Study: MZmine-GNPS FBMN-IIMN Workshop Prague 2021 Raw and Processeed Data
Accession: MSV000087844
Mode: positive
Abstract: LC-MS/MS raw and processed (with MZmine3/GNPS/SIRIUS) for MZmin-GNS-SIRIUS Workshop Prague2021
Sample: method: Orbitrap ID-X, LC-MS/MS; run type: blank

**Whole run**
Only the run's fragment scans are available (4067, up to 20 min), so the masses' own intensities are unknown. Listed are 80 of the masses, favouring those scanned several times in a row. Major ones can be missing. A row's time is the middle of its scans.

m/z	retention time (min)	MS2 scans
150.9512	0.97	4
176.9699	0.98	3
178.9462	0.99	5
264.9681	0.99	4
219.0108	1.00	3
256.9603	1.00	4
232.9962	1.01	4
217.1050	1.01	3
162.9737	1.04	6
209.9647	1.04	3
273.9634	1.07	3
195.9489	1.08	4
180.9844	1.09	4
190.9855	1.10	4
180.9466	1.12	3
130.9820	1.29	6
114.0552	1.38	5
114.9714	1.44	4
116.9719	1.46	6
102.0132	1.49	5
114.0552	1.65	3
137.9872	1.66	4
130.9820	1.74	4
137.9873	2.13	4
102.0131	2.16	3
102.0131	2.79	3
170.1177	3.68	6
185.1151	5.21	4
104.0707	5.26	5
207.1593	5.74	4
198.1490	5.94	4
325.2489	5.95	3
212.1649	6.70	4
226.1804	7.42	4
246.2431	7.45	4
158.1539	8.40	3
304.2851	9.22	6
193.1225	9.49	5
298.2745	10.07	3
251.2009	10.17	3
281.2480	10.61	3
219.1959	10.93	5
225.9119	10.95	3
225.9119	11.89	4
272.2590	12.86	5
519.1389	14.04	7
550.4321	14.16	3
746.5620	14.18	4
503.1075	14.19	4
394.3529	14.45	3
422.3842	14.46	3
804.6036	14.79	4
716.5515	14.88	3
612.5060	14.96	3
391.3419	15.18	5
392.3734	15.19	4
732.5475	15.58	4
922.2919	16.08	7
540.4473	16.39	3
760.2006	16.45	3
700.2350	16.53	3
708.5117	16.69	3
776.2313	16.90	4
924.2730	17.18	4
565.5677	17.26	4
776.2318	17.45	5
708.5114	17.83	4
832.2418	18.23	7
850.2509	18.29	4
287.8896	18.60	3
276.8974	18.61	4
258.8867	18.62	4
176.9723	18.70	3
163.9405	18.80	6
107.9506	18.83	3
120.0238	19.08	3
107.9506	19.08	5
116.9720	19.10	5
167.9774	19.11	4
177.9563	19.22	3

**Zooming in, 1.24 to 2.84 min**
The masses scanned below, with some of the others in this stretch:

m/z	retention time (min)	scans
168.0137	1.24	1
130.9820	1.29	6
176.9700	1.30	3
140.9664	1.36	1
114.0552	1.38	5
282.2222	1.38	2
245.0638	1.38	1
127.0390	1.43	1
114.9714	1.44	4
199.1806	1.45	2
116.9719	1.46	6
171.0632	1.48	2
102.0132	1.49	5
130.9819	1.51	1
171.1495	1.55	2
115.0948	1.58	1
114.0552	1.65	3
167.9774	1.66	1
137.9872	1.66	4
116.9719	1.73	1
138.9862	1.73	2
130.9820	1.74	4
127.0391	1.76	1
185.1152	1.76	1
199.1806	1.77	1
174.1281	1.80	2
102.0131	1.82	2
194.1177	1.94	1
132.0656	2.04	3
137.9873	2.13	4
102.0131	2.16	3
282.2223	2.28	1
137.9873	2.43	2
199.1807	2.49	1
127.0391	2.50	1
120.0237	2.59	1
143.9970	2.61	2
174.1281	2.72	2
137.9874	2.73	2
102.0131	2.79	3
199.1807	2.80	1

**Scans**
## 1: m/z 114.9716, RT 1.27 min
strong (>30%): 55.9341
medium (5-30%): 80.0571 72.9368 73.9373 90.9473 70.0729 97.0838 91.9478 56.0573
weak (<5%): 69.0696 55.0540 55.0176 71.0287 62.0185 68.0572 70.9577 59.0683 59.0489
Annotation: Probably not a sample metabolite as such: iron adduct ion, FeC2H5NO+. Confidence 0.97.

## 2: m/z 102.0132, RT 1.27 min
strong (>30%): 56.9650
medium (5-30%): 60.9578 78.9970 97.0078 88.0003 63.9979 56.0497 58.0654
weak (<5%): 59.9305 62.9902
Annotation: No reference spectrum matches. Formula: undetermined.

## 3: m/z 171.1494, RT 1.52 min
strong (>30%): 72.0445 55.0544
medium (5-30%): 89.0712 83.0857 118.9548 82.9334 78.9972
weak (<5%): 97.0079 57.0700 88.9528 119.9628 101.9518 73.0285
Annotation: Ion C9H19N2O+, likely [M+H]+ of C9H18N2O; structure open. Confidence 0.90.
Chance of each structure for C9H18N2O [M+H]+:
- 3-Cyclohexyl-1,1-dimethylurea, CN(C)C(=O)NC1CCCCC1, p=0.24
- not listed, p=0.76
Annotated peaks:
- 55.0544 = C4H7+
- 57.0700 = C4H9+
- 72.0445 = C3H6NO+ loss of C6H13N
- 83.0857 = C6H11+ loss of C3H8N2O
- 89.0712 = C3H9N2O+ loss of C6H10

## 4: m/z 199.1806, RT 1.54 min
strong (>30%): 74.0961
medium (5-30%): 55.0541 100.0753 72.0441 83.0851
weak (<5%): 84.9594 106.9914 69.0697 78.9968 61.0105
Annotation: Ion C11H23N2O+, likely [M+H]+ of C11H22N2O; structure open. Confidence 0.95. Class: Organic carbonic acids and derivatives.
Chance of each structure for C11H22N2O [M+H]+:
- 3-cyclohexyl-1,1-diethylurea, CCN(CC)C(=O)NC1CCCCC1, p=0.20
- not listed, p=0.80
Annotated peaks:
- 55.0541 = C4H7+
- 72.0441 = C3H6NO+
- 74.0961 = C4H12N+
- 83.0851 = C6H11+
- 100.0753 = C5H10NO+ loss of C6H13N

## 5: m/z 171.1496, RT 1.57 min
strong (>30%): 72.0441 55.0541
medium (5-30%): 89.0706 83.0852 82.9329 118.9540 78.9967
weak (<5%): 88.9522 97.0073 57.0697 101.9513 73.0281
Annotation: Ion C9H19N2O+, likely [M+H]+ of C9H18N2O; structure open. Confidence 0.90.
Chance of each structure for C9H18N2O [M+H]+:
- 3-Cyclohexyl-1,1-dimethylurea, CN(C)C(=O)NC1CCCCC1, p=0.24
- not listed, p=0.76
Annotated peaks:
- 55.0541 = C4H7+
- 72.0441 = C3H6NO+ loss of C6H13N
- 83.0852 = C6H11+ loss of C3H8N2O
- 89.0706 = C3H9N2O+ loss of C6H10

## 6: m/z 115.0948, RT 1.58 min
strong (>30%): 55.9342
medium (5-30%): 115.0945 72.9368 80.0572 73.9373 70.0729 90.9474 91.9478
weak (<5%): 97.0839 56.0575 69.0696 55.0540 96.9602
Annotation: Ion formula C6H12NO+; adduct and structure open. The selected precursor is its M+1 isotope peak.

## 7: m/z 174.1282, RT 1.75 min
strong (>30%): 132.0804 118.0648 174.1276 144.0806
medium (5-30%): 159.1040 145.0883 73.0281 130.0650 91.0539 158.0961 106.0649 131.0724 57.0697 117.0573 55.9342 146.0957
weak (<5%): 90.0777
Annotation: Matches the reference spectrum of 2,2,4-Trimethyl-1,2-dihydroquinoline. Formula C12H15N, ion [M+H]+, structure CC1=CC(C)(C)Nc2ccccc21.
Annotated peaks:
- 57.0697 = C4H9+
- 91.0539 = C7H7+ loss of C5H9N
- 106.0649 = C7H8N+ loss of C5H8
- 117.0573 = C8H7N+•
- 118.0648 = C8H8N+ loss of C4H8
- 130.0650 = C9H8N+ loss of C3H8
- 131.0724 = C9H9N+•
- 132.0804 = C9H10N+ loss of C3H6
- 144.0806 = C10H10N+ loss of C2H6
- 145.0883 = C10H11N+•
- 146.0957 = C10H12N+ loss of C2H4
- 158.0961 = C11H12N+ loss of CH4
- 159.1040 = C11H13N+•
- 174.1276 = precursor

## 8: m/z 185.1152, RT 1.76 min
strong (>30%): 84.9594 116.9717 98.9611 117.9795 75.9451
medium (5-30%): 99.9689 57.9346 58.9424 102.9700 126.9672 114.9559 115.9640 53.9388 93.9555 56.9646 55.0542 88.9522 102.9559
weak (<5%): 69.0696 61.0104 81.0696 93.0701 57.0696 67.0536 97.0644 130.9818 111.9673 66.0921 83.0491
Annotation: Likely inorganic or metal-containing ion. Confidence 0.80.

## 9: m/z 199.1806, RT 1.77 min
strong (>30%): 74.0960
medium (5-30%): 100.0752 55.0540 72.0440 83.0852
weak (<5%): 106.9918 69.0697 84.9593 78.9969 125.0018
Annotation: Ion C11H23N2O+, likely [M+H]+ of C11H22N2O; structure open. Confidence 0.95.
Chance of each structure for C11H22N2O [M+H]+:
- 3-cyclohexyl-1,1-diethylurea, CCN(CC)C(=O)NC1CCCCC1, p=0.20
- not listed, p=0.80
Annotated peaks:
- 55.0540 = C4H7+
- 72.0440 = C3H6NO+
- 74.0960 = C4H12N+
- 83.0852 = C6H11+
- 100.0752 = C5H10NO+ loss of C6H13N

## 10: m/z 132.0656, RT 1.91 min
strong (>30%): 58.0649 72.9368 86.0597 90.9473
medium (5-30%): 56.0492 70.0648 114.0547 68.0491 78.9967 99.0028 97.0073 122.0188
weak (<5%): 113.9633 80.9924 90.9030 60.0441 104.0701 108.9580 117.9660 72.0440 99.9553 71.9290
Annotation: Ion C5H10NO3+, likely [M+H]+ of C5H9NO3; structure open. Confidence 0.86.
Annotated peaks:
- 56.0492 = C3H6N+ loss of C2H4O3
- 58.0649 = C3H8N+ loss of C2H2O3
- 68.0491 = C4H6N+ loss of CH2O2 + H2O
- 70.0648 = C4H8N+ loss of CH2O3
- 86.0597 = C4H8NO+ loss of CH2O2
- 114.0547 = C5H8NO2+ loss of H2O

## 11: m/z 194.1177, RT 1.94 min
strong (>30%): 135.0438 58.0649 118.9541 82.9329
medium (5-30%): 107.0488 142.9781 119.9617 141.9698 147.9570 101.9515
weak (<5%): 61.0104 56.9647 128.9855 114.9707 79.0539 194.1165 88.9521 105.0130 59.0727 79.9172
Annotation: Ion C11H16NO2+, likely [M+H]+ of C11H15NO2; structure open. Confidence 0.93.
Annotated peaks:
- 58.0649 = C3H8N+
- 107.0488 = C7H7O+ loss of C4H9NO
- 135.0438 = C8H7O2+ loss of C3H9N
- 194.1165 = precursor

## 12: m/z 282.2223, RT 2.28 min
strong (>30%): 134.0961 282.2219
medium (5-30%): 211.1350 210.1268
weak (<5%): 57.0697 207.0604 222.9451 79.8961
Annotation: Ion C20H28N+, likely [M+H]+ of C20H27N; structure open. Confidence 0.98.
Chance of each structure for C20H27N [M+H]+:
- N-phenyl-4-(2,4,4-trimethylpentan-2-yl)aniline, CC(C)(C)CC(C)(C)c1ccc(Nc2ccccc2)cc1, p=0.34
- DBDPA, CC(C)(C)c1ccc(Nc2ccc(C(C)(C)C)cc2)cc1, p=0.10
- 4-(2-methylheptan-2-yl)-N-phenylaniline, CCCCCC(C)(C)c1ccc(Nc2ccccc2)cc1, p=0.06
- not listed, p=0.50
Annotated peaks:
- 57.0697 = C4H9+
- 134.0961 = C9H12N+
- 210.1268 = C15H16N+ loss of C5H12
- 211.1350 = C15H17N+•
- 282.2219 = precursor

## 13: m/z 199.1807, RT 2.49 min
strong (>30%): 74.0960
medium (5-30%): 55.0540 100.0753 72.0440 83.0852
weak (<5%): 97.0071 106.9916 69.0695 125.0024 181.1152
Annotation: Ion C11H23N2O+, likely [M+H]+ of C11H22N2O; structure open. Confidence 0.94.
Chance of each structure for C11H22N2O [M+H]+:
- 3-cyclohexyl-1,1-diethylurea, CCN(CC)C(=O)NC1CCCCC1, p=0.20
- not listed, p=0.80
Annotated peaks:
- 55.0540 = C4H7+
- 72.0440 = C3H6NO+
- 74.0960 = C4H12N+
- 83.0852 = C6H11+
- 100.0753 = C5H10NO+ loss of C6H13N

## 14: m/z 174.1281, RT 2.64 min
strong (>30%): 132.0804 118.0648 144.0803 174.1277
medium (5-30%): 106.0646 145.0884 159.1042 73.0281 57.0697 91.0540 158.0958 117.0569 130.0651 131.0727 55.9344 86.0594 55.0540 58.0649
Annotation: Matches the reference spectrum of 2,2,4-Trimethyl-1,2-dihydroquinoline. Formula C12H15N, ion [M+H]+, structure CC1=CC(C)(C)Nc2ccccc21.
Annotated peaks:
- 57.0697 = C4H9+
- 91.0540 = C7H7+ loss of C5H9N
- 106.0646 = C7H8N+ loss of C5H8
- 117.0569 = C8H7N+•
- 118.0648 = C8H8N+ loss of C4H8
- 130.0651 = C9H8N+ loss of C3H8
- 131.0727 = C9H9N+•
- 132.0804 = C9H10N+ loss of C3H6
- 144.0803 = C10H10N+ loss of C2H6
- 145.0884 = C10H11N+•
- 158.0958 = C11H12N+ loss of CH4
- 159.1042 = C11H13N+•
- 174.1277 = precursor

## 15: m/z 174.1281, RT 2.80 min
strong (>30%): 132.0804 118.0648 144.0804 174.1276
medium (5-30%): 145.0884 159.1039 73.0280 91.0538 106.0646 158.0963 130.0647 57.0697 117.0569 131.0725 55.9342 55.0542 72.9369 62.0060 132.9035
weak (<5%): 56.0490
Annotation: Ion C12H16N+, likely [M+H]+ of C12H15N; structure open. Confidence 0.78.
Chance of each structure for C12H15N [M+H]+:
- 2,2,4-Trimethyl-1,2-dihydroquinoline, CC1=CC(C)(C)Nc2ccccc21, p=0.44
- 2,2,3-trimethyl-1H-quinoline, CC1=Cc2ccccc2NC1(C)C, p=0.06
- not listed, p=0.50
Annotated peaks:
- 55.0542 = C4H7+
- 56.0490 = C3H6N+
- 57.0697 = C4H9+
- 91.0538 = C7H7+ loss of C5H9N
- 106.0646 = C7H8N+ loss of C5H8
- 117.0569 = C8H7N+•
- 118.0648 = C8H8N+ loss of C4H8
- 130.0647 = C9H8N+ loss of C3H8
- 131.0725 = C9H9N+•
- 132.0804 = C9H10N+ loss of C3H6
- 144.0804 = C10H10N+ loss of C2H6
- 145.0884 = C10H11N+•
- 158.0963 = C11H12N+ loss of CH4
- 159.1039 = C11H13N+•
- 174.1276 = precursor

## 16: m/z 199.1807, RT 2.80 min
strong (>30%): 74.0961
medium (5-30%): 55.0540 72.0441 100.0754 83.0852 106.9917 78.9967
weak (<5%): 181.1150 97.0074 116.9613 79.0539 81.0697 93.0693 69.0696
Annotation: Ion C11H23N2O+, likely [M+H]+ of C11H22N2O; structure open. Confidence 0.93. Class: Organic carbonic acids and derivatives.
Chance of each structure for C11H22N2O [M+H]+:
- 3-cyclohexyl-1,1-diethylurea, CCN(CC)C(=O)NC1CCCCC1, p=0.20
- not listed, p=0.80
Annotated peaks:
- 55.0540 = C4H7+
- 72.0441 = C3H6NO+
- 74.0961 = C4H12N+
- 83.0852 = C6H11+
- 100.0754 = C5H10NO+ loss of C6H13N

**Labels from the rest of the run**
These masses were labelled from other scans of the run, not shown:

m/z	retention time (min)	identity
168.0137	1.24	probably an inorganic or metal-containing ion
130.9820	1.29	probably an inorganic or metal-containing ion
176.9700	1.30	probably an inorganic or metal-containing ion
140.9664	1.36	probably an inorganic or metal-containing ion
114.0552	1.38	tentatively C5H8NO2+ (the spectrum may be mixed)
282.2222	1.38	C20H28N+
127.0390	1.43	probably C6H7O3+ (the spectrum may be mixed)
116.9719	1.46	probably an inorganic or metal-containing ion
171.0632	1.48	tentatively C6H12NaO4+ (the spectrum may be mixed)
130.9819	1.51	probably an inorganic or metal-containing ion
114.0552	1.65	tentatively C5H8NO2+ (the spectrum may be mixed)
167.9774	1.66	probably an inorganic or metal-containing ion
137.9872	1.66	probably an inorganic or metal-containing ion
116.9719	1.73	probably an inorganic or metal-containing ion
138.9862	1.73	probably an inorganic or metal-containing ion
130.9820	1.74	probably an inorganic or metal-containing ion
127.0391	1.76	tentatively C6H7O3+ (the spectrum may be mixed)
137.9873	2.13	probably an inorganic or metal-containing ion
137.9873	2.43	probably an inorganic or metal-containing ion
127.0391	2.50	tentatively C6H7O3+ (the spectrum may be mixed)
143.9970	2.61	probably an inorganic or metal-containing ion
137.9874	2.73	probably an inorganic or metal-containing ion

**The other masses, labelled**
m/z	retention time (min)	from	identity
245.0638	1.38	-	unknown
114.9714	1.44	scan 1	probably an iron adduct ion
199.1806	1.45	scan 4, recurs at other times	probably C11H22N2O [M+H]+ (perhaps background, or a peak's tail)
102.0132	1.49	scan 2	unknown
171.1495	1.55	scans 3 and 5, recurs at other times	probably C9H18N2O [M+H]+ (perhaps background, or a peak's tail)
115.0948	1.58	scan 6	perhaps an isotope peak of C6H12NO+
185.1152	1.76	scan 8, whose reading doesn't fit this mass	unknown
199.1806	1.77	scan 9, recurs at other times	probably C11H22N2O [M+H]+ (perhaps background, or a peak's tail)
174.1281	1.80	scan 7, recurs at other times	putatively 2,2,4-Trimethyl-1,2-dihydroquinoline, C12H15N [M+H]+, usually a lab contaminant (perhaps background, or a peak's tail)
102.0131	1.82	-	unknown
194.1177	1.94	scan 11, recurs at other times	probably C11H15NO2 [M+H]+ (perhaps background, or a peak's tail)
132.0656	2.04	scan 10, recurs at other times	probably C5H9NO3 [M+H]+ (perhaps background, or a peak's tail)
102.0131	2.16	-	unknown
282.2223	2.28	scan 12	probably C20H27N [M+H]+
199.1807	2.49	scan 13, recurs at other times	probably C11H22N2O [M+H]+ (perhaps background, or a peak's tail)
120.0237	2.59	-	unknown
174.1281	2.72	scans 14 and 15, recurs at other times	putatively 2,2,4-Trimethyl-1,2-dihydroquinoline, C12H15N [M+H]+, usually a lab contaminant (perhaps background, or a peak's tail)
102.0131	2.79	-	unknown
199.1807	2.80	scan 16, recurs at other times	probably C11H22N2O [M+H]+ (perhaps background, or a peak's tail)